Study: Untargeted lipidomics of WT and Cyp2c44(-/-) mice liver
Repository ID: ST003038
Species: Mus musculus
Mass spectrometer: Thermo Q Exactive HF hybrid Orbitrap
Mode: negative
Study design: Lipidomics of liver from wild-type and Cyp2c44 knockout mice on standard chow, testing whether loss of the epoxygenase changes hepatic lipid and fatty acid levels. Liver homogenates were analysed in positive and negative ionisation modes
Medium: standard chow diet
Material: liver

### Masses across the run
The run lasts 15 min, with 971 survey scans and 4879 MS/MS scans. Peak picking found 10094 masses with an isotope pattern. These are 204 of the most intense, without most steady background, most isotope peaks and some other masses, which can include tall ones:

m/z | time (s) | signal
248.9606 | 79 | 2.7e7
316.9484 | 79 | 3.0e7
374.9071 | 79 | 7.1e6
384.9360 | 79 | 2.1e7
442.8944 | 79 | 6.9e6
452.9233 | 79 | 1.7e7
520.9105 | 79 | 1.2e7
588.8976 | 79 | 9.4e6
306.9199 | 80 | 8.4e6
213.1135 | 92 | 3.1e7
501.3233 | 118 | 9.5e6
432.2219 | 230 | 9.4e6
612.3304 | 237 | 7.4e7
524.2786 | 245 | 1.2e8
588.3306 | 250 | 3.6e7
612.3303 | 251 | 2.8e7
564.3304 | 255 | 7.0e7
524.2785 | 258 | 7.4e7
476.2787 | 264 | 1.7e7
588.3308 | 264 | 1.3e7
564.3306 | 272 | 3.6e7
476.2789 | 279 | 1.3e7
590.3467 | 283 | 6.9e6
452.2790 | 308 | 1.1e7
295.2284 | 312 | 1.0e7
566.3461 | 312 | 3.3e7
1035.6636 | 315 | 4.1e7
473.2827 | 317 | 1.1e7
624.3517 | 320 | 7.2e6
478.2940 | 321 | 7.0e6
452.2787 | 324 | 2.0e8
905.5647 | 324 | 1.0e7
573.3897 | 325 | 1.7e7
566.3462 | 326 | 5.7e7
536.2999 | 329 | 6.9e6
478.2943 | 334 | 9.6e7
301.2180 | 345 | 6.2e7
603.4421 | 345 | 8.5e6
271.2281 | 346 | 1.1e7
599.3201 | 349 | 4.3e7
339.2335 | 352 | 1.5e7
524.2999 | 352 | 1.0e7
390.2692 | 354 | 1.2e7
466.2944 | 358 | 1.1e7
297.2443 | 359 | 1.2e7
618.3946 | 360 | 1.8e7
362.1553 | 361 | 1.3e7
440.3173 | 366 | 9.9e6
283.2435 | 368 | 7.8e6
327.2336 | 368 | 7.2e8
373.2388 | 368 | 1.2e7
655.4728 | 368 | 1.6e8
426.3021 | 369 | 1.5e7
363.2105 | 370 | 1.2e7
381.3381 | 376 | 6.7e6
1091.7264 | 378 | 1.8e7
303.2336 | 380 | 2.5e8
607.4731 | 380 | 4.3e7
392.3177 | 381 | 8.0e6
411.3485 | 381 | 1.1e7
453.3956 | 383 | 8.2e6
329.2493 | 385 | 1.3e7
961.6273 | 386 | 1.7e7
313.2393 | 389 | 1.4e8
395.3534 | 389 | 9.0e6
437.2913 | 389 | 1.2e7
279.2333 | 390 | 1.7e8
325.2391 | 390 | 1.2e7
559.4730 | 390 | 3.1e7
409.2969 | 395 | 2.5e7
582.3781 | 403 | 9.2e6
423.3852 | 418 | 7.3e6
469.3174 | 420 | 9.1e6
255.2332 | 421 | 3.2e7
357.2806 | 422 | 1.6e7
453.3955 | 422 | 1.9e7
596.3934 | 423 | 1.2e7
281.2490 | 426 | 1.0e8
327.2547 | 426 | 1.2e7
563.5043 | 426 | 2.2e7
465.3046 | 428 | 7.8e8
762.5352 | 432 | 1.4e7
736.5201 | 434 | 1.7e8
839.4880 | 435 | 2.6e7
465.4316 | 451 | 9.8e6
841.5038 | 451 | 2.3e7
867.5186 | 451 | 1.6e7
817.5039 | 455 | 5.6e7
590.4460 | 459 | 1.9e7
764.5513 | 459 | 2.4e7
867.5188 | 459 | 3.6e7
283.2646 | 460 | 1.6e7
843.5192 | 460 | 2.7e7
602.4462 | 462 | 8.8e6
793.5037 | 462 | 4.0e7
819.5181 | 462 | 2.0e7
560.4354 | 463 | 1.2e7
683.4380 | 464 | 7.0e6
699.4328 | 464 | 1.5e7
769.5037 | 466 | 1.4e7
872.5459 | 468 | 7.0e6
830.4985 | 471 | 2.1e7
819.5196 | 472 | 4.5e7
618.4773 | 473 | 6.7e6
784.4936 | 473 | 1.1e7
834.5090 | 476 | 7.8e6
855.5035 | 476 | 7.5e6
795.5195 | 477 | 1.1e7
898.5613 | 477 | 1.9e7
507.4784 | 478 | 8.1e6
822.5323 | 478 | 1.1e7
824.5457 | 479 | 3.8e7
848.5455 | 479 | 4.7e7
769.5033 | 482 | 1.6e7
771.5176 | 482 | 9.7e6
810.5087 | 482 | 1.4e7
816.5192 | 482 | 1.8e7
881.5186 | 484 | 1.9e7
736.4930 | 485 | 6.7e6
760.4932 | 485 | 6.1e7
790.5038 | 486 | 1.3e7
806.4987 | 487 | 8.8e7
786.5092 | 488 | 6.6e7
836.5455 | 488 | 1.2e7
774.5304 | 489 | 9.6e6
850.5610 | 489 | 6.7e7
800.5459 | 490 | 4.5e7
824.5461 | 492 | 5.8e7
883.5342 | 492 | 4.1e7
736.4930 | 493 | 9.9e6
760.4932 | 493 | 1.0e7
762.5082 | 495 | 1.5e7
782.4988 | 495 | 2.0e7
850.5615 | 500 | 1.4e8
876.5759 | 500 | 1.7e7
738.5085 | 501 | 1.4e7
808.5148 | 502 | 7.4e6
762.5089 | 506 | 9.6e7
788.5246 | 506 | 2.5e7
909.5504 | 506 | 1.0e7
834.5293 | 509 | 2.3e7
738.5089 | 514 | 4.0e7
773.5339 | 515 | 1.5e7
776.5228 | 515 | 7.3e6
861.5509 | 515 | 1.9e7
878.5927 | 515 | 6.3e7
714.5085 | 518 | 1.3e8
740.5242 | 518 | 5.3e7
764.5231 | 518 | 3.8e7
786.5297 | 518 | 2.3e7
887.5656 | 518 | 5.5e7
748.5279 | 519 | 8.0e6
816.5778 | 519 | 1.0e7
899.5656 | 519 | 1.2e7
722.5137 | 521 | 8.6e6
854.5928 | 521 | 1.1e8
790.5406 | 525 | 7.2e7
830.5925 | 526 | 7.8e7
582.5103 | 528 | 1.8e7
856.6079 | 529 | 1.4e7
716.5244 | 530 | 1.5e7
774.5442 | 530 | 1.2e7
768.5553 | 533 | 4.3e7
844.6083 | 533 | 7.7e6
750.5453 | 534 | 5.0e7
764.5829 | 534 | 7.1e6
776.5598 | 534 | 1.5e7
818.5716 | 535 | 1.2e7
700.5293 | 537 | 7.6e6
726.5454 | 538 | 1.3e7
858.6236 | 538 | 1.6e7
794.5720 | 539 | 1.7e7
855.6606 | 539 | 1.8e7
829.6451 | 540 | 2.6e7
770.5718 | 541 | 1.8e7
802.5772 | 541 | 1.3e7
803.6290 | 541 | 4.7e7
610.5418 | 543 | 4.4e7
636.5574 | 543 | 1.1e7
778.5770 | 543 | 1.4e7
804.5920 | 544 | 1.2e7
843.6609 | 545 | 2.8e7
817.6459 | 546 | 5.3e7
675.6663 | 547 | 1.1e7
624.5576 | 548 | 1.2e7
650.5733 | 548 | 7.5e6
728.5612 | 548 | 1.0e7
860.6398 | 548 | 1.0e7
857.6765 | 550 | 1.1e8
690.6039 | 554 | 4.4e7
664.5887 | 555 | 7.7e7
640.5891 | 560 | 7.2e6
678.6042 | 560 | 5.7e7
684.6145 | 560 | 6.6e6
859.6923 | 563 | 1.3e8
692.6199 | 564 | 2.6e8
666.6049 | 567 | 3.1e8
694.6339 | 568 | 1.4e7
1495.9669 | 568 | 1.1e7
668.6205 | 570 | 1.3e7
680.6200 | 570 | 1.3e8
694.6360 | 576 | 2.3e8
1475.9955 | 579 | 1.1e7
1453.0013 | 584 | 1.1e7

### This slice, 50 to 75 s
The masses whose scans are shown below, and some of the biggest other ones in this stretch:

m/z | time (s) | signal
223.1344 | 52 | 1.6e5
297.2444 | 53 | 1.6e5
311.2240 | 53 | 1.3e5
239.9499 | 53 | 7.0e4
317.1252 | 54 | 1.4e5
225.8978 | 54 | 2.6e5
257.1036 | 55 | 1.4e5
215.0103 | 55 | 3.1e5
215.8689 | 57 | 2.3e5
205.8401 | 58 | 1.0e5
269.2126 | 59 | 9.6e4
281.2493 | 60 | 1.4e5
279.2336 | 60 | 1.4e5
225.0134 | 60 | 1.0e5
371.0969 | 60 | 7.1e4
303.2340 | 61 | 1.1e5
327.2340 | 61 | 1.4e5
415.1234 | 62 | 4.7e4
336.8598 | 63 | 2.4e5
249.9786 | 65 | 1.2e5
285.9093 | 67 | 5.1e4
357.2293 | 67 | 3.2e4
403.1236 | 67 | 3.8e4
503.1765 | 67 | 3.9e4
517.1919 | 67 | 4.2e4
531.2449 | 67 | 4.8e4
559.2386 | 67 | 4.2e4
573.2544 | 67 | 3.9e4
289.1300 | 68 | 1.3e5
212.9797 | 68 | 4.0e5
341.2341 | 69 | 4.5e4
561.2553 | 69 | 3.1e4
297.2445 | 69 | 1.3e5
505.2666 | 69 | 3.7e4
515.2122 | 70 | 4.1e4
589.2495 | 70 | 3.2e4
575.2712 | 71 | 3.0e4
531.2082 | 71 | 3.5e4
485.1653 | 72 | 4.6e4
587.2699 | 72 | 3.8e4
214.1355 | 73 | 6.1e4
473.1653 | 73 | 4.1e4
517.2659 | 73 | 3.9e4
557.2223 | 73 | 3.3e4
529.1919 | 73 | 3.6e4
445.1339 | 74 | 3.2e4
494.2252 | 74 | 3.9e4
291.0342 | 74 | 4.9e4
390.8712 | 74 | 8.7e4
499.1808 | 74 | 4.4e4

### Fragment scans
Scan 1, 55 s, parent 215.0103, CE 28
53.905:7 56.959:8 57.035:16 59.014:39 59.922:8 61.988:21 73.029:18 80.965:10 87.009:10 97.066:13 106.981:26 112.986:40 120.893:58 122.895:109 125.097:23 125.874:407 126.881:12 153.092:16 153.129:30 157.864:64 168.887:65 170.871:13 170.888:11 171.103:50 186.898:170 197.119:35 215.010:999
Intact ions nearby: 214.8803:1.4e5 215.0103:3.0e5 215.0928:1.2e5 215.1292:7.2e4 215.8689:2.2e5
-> Fragments with one fitting formula: 59.014 C2H3O2-. Formula: undetermined. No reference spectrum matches. The spectrum may be mixed.

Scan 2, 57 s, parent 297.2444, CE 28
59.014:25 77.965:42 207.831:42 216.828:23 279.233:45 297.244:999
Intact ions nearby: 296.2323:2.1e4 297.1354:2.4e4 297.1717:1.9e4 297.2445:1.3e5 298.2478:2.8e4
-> Ion formula C18H33O3-; adduct and structure open. This scan alone may not settle the call.

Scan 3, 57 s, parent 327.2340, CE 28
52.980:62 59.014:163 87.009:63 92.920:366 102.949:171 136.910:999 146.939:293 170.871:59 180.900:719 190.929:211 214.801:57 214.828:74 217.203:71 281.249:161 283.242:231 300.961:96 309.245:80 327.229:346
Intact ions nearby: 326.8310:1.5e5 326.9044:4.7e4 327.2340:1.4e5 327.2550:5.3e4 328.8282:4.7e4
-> Ion formula probably C22H31O2-. Much of the strong signal is not assigned to this ion. The spectrum may be mixed.

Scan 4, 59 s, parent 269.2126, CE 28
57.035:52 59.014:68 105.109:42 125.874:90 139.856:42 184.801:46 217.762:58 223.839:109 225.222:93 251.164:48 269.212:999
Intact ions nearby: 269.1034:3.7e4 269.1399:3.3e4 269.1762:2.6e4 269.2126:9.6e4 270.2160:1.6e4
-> Ion formula probably C16H29O3-. The spectrum may be mixed.

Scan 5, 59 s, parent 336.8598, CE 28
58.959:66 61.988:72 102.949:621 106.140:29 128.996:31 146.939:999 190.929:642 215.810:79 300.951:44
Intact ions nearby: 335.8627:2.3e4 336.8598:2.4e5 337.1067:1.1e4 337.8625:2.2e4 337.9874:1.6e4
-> Reads as inorganic or metal-containing ion.

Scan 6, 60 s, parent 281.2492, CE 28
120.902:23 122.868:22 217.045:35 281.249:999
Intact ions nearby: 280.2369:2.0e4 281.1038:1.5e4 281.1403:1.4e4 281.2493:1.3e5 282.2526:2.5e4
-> Ion formula C18H33O2-; adduct and structure open.

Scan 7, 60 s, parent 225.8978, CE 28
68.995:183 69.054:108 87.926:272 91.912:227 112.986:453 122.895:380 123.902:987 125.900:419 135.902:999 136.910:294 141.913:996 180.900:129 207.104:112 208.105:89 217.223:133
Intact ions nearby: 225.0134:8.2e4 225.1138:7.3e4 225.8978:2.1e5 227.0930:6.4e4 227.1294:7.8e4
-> Reads as inorganic or metal-containing ion.

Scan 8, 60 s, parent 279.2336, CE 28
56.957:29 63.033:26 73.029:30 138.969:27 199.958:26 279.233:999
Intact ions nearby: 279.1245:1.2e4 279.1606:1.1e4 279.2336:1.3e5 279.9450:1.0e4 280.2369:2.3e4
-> Ion formula C18H31O2-; adduct and structure open. This scan alone may not settle the call.

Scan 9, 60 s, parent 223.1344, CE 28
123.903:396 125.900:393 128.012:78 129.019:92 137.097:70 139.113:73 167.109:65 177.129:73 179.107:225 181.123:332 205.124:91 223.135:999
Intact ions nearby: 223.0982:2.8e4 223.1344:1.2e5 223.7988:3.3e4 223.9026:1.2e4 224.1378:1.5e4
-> Ion formula C13H19O3-; adduct and structure open.

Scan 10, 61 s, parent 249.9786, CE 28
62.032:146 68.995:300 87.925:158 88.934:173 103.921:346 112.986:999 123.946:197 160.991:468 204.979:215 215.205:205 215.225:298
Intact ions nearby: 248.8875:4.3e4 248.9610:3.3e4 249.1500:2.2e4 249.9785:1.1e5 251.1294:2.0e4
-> Reads as inorganic or metal-containing ion.

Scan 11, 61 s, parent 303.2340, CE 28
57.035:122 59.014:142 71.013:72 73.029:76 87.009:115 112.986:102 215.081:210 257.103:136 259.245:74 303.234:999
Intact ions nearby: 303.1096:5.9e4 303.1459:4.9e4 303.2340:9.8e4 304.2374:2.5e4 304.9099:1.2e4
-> Ion formula probably C20H31O2-. This scan alone may not settle the call. The spectrum may be mixed.

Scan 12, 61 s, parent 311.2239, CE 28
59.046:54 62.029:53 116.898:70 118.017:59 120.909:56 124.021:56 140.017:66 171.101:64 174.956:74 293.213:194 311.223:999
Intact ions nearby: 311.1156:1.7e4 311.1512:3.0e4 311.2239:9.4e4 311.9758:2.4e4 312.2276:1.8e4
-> Ion formula probably C18H31O4-.

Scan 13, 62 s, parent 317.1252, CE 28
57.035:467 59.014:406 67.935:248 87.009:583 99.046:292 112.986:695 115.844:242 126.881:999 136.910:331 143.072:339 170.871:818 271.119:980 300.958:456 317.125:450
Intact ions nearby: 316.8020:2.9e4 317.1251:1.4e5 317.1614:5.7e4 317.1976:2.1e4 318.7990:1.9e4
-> Ion formula probably C14H21O8-. This scan alone may not settle the call. The spectrum may be mixed.

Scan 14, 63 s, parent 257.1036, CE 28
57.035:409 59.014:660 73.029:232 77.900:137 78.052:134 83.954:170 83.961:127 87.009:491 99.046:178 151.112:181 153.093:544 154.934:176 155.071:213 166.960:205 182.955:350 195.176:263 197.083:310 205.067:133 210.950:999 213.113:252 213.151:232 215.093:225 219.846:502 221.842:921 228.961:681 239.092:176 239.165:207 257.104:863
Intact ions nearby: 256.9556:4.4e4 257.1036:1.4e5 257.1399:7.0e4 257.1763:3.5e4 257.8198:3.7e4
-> Ion formula C12H17O6-; adduct and structure open. This scan alone may not settle the call. The spectrum may be mixed.

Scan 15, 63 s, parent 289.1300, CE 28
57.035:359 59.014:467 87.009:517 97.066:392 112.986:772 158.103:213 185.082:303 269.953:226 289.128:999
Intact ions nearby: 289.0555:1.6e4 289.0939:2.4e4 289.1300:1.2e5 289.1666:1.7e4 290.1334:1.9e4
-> Ion formula probably C13H21O7-. This scan alone may not settle the call.
Annotated peaks: 57.035: C3H5O- | 59.014: C2H3O2- | 87.009: C3H3O3- | 97.066: C6H9O- (C7H12O6 lost) | 185.082: C9H13O4- (C4H8O3 lost) | 289.128: C13H21O7- (precursor)

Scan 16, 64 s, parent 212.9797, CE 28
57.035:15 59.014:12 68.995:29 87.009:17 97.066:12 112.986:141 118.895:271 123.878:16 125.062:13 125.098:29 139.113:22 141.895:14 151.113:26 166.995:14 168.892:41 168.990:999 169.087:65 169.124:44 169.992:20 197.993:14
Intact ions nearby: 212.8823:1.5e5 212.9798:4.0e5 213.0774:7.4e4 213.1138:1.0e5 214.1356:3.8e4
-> [M-H]- of C4HF7O2, probably PFBA, O=C(O)C(F)(F)C(F)(F)C(F)(F)F. Class: Alkyl halides.
Chance of each structure for C4HF7O2 [M-H]-: PFBA, O=C(O)C(F)(F)C(F)(F)C(F)(F)F, p=81% | 2,3,3,3-tetrafluoro-2-(trifluoromethyl)propanoic acid, O=C(O)C(F)(C(F)(F)F)C(F)(F)F, p=8% | not listed, p=11%
Annotated peaks: 112.986: C2F3O2- (C2F4 lost) | 168.990: C3F7- (CO2 lost)

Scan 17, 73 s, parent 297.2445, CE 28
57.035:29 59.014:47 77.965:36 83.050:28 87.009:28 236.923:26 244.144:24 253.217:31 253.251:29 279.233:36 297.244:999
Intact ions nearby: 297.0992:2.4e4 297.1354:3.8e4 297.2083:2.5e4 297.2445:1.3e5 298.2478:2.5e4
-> Ion formula C18H33O3-; adduct and structure open.
Annotated peaks: 57.035: C3H5O- | 59.014: C2H3O2- | 83.050: C5H7O- | 87.009: C3H3O3- | 253.217: C16H29O2- (C2H4O lost) | 279.233: C18H31O2- (H2O lost) | 297.244: C18H33O3- (precursor)

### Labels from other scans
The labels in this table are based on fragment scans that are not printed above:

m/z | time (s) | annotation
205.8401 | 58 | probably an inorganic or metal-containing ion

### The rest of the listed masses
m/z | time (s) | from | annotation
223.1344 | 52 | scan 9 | probably C13H19O3-
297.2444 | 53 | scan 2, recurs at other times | probably C18H33O3- (perhaps background, or a peak's tail)
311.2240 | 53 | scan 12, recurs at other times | tentatively C18H31O4- (perhaps background, or a peak's tail)
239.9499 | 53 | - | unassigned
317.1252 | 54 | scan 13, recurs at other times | tentatively C14H21O8- (the spectrum may be mixed) (perhaps background, or a peak's tail)
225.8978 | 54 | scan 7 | probably an inorganic or metal-containing ion
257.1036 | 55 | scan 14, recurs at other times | probably C12H17O6- (the spectrum may be mixed) (perhaps background, or a peak's tail)
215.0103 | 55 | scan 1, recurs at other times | unassigned (perhaps background, or a peak's tail)
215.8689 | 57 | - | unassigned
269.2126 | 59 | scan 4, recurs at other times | tentatively C16H29O3- (the spectrum may be mixed) (perhaps background, or a peak's tail)
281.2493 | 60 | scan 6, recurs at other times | probably C18H33O2- (perhaps background, or a peak's tail)
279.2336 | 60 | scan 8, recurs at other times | probably C18H31O2- (perhaps background, or a peak's tail)
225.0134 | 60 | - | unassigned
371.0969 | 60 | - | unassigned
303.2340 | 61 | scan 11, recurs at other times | tentatively C20H31O2- (the spectrum may be mixed) (perhaps background, or a peak's tail)
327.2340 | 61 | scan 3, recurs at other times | tentatively C22H31O2- (the spectrum may be mixed) (perhaps background, or a peak's tail)
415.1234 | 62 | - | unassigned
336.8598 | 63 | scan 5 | probably an inorganic or metal-containing ion
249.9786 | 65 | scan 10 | probably an inorganic or metal-containing ion
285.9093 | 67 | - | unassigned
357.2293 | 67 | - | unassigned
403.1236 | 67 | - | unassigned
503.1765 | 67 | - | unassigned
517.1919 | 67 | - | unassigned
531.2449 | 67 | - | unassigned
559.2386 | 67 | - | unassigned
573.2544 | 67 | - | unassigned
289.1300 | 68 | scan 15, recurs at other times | tentatively C13H21O7- (perhaps background, or a peak's tail)
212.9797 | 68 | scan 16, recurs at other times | likely PFBA, C4HF7O2 [M-H]-, usually a lab contaminant (perhaps background, or a peak's tail)
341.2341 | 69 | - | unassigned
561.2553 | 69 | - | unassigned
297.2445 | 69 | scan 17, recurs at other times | C18H33O3- (perhaps background, or a peak's tail)
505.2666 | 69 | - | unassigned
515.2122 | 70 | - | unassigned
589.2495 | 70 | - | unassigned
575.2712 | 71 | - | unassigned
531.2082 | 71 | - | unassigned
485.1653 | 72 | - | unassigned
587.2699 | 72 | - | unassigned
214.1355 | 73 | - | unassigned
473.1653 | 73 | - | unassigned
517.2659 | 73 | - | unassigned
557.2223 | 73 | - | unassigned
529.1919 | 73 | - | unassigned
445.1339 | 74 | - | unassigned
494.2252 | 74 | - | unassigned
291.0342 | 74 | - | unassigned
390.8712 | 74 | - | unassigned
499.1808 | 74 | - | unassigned